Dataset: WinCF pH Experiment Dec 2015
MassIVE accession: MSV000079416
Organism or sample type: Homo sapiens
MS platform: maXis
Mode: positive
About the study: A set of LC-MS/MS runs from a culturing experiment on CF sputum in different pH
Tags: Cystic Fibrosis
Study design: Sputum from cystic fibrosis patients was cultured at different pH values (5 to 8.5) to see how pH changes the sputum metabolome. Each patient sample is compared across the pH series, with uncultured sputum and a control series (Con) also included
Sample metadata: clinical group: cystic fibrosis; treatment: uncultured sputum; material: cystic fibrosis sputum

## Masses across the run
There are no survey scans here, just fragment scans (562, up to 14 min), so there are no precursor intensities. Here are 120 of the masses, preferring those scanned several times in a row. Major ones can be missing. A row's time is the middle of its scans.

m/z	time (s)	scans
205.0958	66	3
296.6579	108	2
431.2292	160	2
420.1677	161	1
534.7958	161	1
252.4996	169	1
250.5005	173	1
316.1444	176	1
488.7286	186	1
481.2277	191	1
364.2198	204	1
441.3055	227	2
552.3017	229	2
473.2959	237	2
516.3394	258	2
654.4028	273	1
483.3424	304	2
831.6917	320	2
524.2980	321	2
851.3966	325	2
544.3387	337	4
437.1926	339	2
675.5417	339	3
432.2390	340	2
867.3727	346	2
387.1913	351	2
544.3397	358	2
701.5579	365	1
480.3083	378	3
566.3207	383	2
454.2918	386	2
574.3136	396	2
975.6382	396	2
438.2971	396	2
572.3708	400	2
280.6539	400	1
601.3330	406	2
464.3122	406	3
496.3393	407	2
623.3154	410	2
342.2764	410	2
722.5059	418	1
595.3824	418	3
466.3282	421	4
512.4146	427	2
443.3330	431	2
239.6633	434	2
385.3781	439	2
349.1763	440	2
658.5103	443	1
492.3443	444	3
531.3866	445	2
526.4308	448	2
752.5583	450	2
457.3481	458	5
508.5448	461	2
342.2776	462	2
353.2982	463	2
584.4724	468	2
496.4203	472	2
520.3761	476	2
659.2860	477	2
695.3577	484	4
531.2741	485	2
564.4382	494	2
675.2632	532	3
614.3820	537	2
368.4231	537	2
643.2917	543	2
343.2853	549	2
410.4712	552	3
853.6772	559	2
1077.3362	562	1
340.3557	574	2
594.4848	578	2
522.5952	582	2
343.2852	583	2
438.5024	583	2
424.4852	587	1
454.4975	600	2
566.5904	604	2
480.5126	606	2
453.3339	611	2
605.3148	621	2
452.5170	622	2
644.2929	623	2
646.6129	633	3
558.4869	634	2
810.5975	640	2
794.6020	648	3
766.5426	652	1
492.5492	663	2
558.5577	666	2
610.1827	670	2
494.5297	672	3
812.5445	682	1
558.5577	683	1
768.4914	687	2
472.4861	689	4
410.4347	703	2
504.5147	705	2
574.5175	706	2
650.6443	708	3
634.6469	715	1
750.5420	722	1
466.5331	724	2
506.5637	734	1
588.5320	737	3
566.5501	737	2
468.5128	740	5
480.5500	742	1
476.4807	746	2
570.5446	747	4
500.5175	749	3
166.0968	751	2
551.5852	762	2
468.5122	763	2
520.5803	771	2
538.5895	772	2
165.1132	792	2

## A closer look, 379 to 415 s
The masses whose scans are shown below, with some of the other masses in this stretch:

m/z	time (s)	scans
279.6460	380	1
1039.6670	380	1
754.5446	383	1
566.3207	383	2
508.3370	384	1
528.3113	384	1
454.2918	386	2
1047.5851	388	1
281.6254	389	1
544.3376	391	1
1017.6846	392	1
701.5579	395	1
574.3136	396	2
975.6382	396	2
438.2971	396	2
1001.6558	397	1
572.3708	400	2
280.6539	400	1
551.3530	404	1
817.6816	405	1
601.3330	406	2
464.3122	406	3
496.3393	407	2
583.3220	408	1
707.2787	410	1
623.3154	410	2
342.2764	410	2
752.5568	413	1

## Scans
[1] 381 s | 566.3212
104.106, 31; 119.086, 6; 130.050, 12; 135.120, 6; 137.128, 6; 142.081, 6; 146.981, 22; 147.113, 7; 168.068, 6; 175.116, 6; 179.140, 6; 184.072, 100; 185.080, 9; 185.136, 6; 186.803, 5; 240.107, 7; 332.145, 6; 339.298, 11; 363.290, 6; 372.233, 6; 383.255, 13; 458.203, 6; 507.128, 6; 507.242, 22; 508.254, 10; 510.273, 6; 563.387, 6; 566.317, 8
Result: Tentative composition C28H50NNaO7P+. This ion alone may not settle the call.
Fragment ions:
- m/z 566.317 C28H50NNaO7P+ precursor
- m/z 363.290 C23H39O3+
- m/z 185.080 C9H13O4+
- m/z 179.140 C10H20NaO+
- m/z 146.981 C2H5NaO4P+
- m/z 130.050 C5H8NO3+
- m/z 119.086 C9H11+
- m/z 104.106 C5H14NO+

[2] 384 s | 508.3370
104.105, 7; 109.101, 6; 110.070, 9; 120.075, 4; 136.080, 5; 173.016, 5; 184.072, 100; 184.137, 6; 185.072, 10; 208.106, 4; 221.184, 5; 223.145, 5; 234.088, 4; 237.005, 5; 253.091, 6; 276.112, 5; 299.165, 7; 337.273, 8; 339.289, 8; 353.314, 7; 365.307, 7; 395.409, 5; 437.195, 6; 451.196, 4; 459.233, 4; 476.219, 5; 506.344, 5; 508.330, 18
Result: Likely the lipid LPC 17:1 (C25H50NO7P, [M+H]+).
Fragment ions:
- m/z 339.289 C21H39O3+
- m/z 337.273 C21H37O3+
- m/z 234.088 C9H17NO4P+
- m/z 223.145 C10H24O3P+
- m/z 109.101 C8H13+

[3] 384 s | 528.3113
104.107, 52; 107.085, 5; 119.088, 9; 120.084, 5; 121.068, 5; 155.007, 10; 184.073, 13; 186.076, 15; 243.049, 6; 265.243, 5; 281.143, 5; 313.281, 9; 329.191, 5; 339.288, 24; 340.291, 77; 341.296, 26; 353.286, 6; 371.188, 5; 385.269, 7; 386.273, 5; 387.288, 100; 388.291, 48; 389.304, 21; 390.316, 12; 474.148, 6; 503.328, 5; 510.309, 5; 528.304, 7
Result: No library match. No confident formula. Fragments with one fitting formula: 107.085 C8H11+, 104.107 C5H14NO+. Often a marker: 104.107 (choline); isomers are possible.

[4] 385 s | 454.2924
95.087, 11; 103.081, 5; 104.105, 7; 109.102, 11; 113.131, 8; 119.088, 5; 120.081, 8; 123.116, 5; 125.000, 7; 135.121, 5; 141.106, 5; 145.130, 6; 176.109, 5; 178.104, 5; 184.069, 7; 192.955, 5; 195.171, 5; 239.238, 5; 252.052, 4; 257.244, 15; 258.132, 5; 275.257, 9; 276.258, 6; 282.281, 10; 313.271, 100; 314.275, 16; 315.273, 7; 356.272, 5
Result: Ion formula C21H45NO7P+; adduct and structure open. Class: Glycerophospholipids. This scan alone may not settle the call.
Fragment ions:
- m/z 313.271 C19H37O3+
- m/z 275.257 C16H35O3+
- m/z 239.238 C16H31O+
- m/z 125.000 C2H6O4P+
- m/z 123.116 C9H15+
- m/z 120.081 C8H10N+
- m/z 113.131 C8H17+

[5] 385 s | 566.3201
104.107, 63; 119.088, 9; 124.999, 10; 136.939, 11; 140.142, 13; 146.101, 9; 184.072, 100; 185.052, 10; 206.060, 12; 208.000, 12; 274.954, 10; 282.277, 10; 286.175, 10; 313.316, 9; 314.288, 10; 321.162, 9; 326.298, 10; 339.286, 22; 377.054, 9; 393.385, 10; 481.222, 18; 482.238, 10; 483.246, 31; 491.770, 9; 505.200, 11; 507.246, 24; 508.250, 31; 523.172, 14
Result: Likely the lipid PC 22:5 (C30H50NO8P, [M+H-H2O]+).
Fragment ions:
- m/z 507.246 C27H40O7P+ (C3H9N lost)
- m/z 483.246 C25H40O7P+ (C5H9N lost)
- m/z 481.222 C24H36NO7P+•
- m/z 339.286 C21H39O3+
- m/z 321.162 C18H26O3P+
- m/z 286.175 C11H29NO5P+
- m/z 282.277 C18H36NO+
- m/z 208.000 C5H7NO6P+
- m/z 206.060 C14H8NO+
- m/z 140.142 C9H18N+
- m/z 124.999 C2H6O4P+
- m/z 104.107 C5H14NO+

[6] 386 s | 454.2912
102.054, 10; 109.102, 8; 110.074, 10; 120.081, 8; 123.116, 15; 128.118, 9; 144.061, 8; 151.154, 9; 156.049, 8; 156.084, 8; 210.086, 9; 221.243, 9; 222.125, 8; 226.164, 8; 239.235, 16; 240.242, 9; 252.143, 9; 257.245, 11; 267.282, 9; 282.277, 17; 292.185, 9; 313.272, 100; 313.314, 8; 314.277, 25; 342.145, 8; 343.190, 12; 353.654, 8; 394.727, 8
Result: [M+H]+ of LPE 16:0, C21H44NO7P (rule-based lipid annotation). Branching and the place of the chain on the backbone are not determined.
Fragment ions:
- m/z 313.272 C19H37O3+
- m/z 282.277 C18H36NO+
- m/z 257.245 C16H33O2+
- m/z 239.235 C16H31O+
- m/z 222.125 C9H21NO3P+
- m/z 123.116 C9H15+
- m/z 120.081 C8H10N+
- m/z 102.054 C4H8NO2+

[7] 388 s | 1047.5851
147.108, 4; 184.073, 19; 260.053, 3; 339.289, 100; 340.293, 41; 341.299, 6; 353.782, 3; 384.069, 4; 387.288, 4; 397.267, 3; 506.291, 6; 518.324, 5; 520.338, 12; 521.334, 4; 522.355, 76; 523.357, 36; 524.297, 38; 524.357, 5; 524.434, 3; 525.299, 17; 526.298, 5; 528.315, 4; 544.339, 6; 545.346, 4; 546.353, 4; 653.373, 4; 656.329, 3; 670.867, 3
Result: Tentative composition C48H93N2O18P2+. This ion alone may not settle the call. Some main peaks are unassigned, so the spectrum may be mixed.

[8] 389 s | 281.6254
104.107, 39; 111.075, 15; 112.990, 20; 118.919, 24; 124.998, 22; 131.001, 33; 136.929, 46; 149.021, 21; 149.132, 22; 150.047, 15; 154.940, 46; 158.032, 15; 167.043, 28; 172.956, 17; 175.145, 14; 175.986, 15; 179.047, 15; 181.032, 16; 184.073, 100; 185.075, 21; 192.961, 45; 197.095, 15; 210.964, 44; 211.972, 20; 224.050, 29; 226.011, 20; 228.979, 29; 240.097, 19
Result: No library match. No confident formula.

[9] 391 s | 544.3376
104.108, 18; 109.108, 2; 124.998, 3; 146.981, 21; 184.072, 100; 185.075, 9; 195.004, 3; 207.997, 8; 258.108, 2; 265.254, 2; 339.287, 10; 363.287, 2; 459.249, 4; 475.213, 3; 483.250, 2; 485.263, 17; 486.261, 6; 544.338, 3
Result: Ion formula C26H52NNaO7P+; adduct and structure open. Class: Glycerophospholipids.
Fragment ions:
- m/z 544.338 C26H52NNaO7P+ precursor
- m/z 485.263 C23H43NaO7P+ (C3H9N lost)
- m/z 207.997 C3H8NNaO6P+
- m/z 146.981 C2H5NaO4P+

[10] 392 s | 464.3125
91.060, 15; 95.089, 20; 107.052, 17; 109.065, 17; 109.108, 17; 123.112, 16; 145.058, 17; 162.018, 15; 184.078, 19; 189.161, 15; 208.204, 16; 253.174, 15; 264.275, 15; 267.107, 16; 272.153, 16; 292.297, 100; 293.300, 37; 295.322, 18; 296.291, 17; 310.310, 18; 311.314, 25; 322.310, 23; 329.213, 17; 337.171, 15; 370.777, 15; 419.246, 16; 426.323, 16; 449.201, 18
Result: Tentative composition C23H47NO6P+. This scan alone may not settle the call.

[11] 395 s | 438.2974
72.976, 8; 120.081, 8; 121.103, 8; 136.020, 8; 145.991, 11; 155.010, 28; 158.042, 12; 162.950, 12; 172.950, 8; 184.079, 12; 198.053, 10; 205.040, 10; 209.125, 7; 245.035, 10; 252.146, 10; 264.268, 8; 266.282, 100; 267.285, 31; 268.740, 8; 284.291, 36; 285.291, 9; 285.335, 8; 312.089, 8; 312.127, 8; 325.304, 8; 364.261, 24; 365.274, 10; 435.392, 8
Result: Tentative composition C21H45NO6P+. This scan alone may not settle the call.
Fragment ions:
- m/z 364.261 C18H39NO4P+ (C3H6O2 lost)
- m/z 266.282 C18H36N+
- m/z 264.268 C18H34N+
- m/z 155.010 C3H8O5P+
- m/z 120.081 C8H10N+

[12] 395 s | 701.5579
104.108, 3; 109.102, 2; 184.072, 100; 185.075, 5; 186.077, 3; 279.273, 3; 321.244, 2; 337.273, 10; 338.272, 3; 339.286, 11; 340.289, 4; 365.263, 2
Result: [M+H]+ of SM 34:2;O2, C39H77N2O6P (rule-based lipid annotation).
Fragment ions:
- m/z 339.286 C21H39O3+

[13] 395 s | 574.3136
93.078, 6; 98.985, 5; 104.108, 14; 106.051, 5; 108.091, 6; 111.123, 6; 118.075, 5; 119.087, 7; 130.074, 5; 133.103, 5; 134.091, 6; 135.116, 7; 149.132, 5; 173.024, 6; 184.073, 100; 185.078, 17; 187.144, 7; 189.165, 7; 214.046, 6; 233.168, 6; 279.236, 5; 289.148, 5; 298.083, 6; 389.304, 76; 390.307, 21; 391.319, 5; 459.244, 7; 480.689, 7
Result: Tentatively the lipid LPS 22:4 (C28H48NO9P, [M+H]+). The call may need more than this one scan.
Fragment ions:
- m/z 391.319 C25H43O3+
- m/z 389.304 C25H41O3+
- m/z 298.083 C13H17NO5P+
- m/z 214.046 C5H13NO6P+
- m/z 149.132 C11H17+
- m/z 135.116 C10H15+

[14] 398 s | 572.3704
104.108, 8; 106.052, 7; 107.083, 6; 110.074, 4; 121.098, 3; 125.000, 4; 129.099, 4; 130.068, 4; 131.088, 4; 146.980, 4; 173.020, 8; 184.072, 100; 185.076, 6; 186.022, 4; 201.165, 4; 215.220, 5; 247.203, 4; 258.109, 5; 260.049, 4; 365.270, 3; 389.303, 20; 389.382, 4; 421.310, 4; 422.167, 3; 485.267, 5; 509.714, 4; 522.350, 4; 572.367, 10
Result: C30H55NO7P+; most likely C30H54NO7P as [M+H]+. No structure assigned. Class: Glycerophospholipids.
Fragment ions:
- m/z 572.367 C30H55NO7P+ precursor
- m/z 485.267 C25H42O7P+ (C5H13N lost)
- m/z 389.303 C25H41O3+
- m/z 258.109 C8H21NO6P+
- m/z 173.020 C3H10O6P+

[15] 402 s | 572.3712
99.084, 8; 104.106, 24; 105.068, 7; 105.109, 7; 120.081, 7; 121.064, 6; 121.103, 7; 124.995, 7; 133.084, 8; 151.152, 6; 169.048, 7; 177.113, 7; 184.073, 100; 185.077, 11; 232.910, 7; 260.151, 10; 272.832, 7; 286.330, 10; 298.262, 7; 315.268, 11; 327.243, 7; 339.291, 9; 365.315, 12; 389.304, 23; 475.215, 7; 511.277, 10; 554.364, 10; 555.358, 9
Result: C30H55NO7P+; most likely C30H54NO7P as [M+H]+. No structure assigned. This scan alone may not settle the call.
Fragment ions:
- m/z 389.304 C25H41O3+
- m/z 365.315 C20H46O3P+
- m/z 315.268 C22H35O+
- m/z 169.048 C8H9O4+
- m/z 121.064 C8H9O+
- m/z 120.081 C8H10N+
- m/z 105.068 C8H9+
- m/z 104.106 C5H14NO+

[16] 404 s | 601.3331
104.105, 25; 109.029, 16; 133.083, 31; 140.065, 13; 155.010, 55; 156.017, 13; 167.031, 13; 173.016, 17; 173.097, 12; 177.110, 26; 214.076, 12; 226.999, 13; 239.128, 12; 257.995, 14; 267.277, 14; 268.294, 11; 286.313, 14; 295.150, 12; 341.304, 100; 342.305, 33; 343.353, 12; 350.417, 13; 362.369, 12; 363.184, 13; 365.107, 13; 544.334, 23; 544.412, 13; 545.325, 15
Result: Tentative composition C27H54O12P+. This scan alone may not settle the call.

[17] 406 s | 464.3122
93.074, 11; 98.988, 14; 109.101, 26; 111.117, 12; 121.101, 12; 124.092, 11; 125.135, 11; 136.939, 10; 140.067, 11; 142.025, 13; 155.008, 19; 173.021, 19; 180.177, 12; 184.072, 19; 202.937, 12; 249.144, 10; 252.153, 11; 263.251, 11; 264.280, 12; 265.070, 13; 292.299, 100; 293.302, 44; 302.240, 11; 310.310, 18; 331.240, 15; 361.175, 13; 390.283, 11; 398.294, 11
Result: Tentative composition C23H47NO6P+. This scan alone may not settle the call.

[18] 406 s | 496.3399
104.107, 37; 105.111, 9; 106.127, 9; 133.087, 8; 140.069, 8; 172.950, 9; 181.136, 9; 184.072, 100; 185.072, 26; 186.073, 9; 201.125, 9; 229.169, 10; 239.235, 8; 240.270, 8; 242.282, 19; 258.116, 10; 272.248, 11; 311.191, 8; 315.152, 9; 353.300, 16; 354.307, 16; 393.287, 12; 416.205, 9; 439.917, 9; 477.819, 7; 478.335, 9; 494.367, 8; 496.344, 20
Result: Tentative composition C24H51NO7P+. Class: Glycerophospholipids.
Fragment ions:
- m/z 496.344 C24H51NO7P+ precursor
- m/z 393.287 C23H39NO4+•
- m/z 242.282 C16H36N+
- m/z 239.235 C16H31O+
- m/z 201.125 C14H17O+
- m/z 140.069 C7H10NO2+
- m/z 104.107 C5H14NO+

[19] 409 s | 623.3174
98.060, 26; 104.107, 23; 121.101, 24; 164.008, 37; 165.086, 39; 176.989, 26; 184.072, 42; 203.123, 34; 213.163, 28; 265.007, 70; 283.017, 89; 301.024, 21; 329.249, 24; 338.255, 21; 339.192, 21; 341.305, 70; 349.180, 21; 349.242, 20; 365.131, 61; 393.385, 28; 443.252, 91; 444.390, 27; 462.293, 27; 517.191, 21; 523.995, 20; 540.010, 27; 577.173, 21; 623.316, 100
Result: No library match. No confident formula. Fragments with one fitting formula: 121.101 C9H13+, 104.107 C5H14NO+. Often a marker: 104.107 (choline); isomers are possible.

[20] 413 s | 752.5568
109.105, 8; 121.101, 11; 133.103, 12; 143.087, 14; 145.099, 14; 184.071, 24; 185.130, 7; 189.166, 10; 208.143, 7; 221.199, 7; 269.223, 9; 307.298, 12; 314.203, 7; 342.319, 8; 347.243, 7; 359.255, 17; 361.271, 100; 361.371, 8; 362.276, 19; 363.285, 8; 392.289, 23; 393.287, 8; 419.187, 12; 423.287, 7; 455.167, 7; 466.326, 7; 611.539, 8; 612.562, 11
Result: Ion formula C43H79NO7P+; adduct and structure open. Class: Glycerophospholipids.
Fragment ions:
- m/z 611.539 C41H71O3+
- m/z 466.326 C23H49NO6P+
- m/z 423.287 C21H44O6P+
- m/z 392.289 C20H43NO4P+
- m/z 361.271 C23H37O3+
- m/z 359.255 C23H35O3+
- m/z 307.298 C21H39O+
- m/z 121.101 C9H13+

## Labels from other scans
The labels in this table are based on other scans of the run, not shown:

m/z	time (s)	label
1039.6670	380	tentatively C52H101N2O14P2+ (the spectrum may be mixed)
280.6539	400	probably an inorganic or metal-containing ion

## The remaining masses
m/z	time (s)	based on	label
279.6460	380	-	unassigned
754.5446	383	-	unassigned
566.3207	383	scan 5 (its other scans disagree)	likely PC 22:5, C30H50NO8P [M+H-H2O]+
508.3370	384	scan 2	likely LPC 17:1, C25H50NO7P [M+H]+
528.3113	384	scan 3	unassigned
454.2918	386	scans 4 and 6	LPE 16:0, C21H44NO7P [M+H]+
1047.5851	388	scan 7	tentatively C48H93N2O18P2+ (the spectrum may be mixed)
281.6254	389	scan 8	unassigned
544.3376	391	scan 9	C26H52NNaO7P+
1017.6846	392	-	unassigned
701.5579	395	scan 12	SM 34:2;O2, C39H77N2O6P [M+H]+
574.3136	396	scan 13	tentatively LPS 22:4, C28H48NO9P [M+H]+
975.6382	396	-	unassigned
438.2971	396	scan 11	tentatively C21H45NO6P+
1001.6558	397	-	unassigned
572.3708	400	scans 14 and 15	probably C30H54NO7P [M+H]+
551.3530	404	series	likely an ethoxylated polymer, in a series with steps of C2H4O
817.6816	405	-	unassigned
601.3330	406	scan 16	tentatively C27H54O12P+
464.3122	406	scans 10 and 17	tentatively C23H47NO6P+
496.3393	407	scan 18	tentatively C24H51NO7P+
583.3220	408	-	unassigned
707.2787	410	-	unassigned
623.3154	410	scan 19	unassigned
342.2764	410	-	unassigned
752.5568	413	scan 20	C43H79NO7P+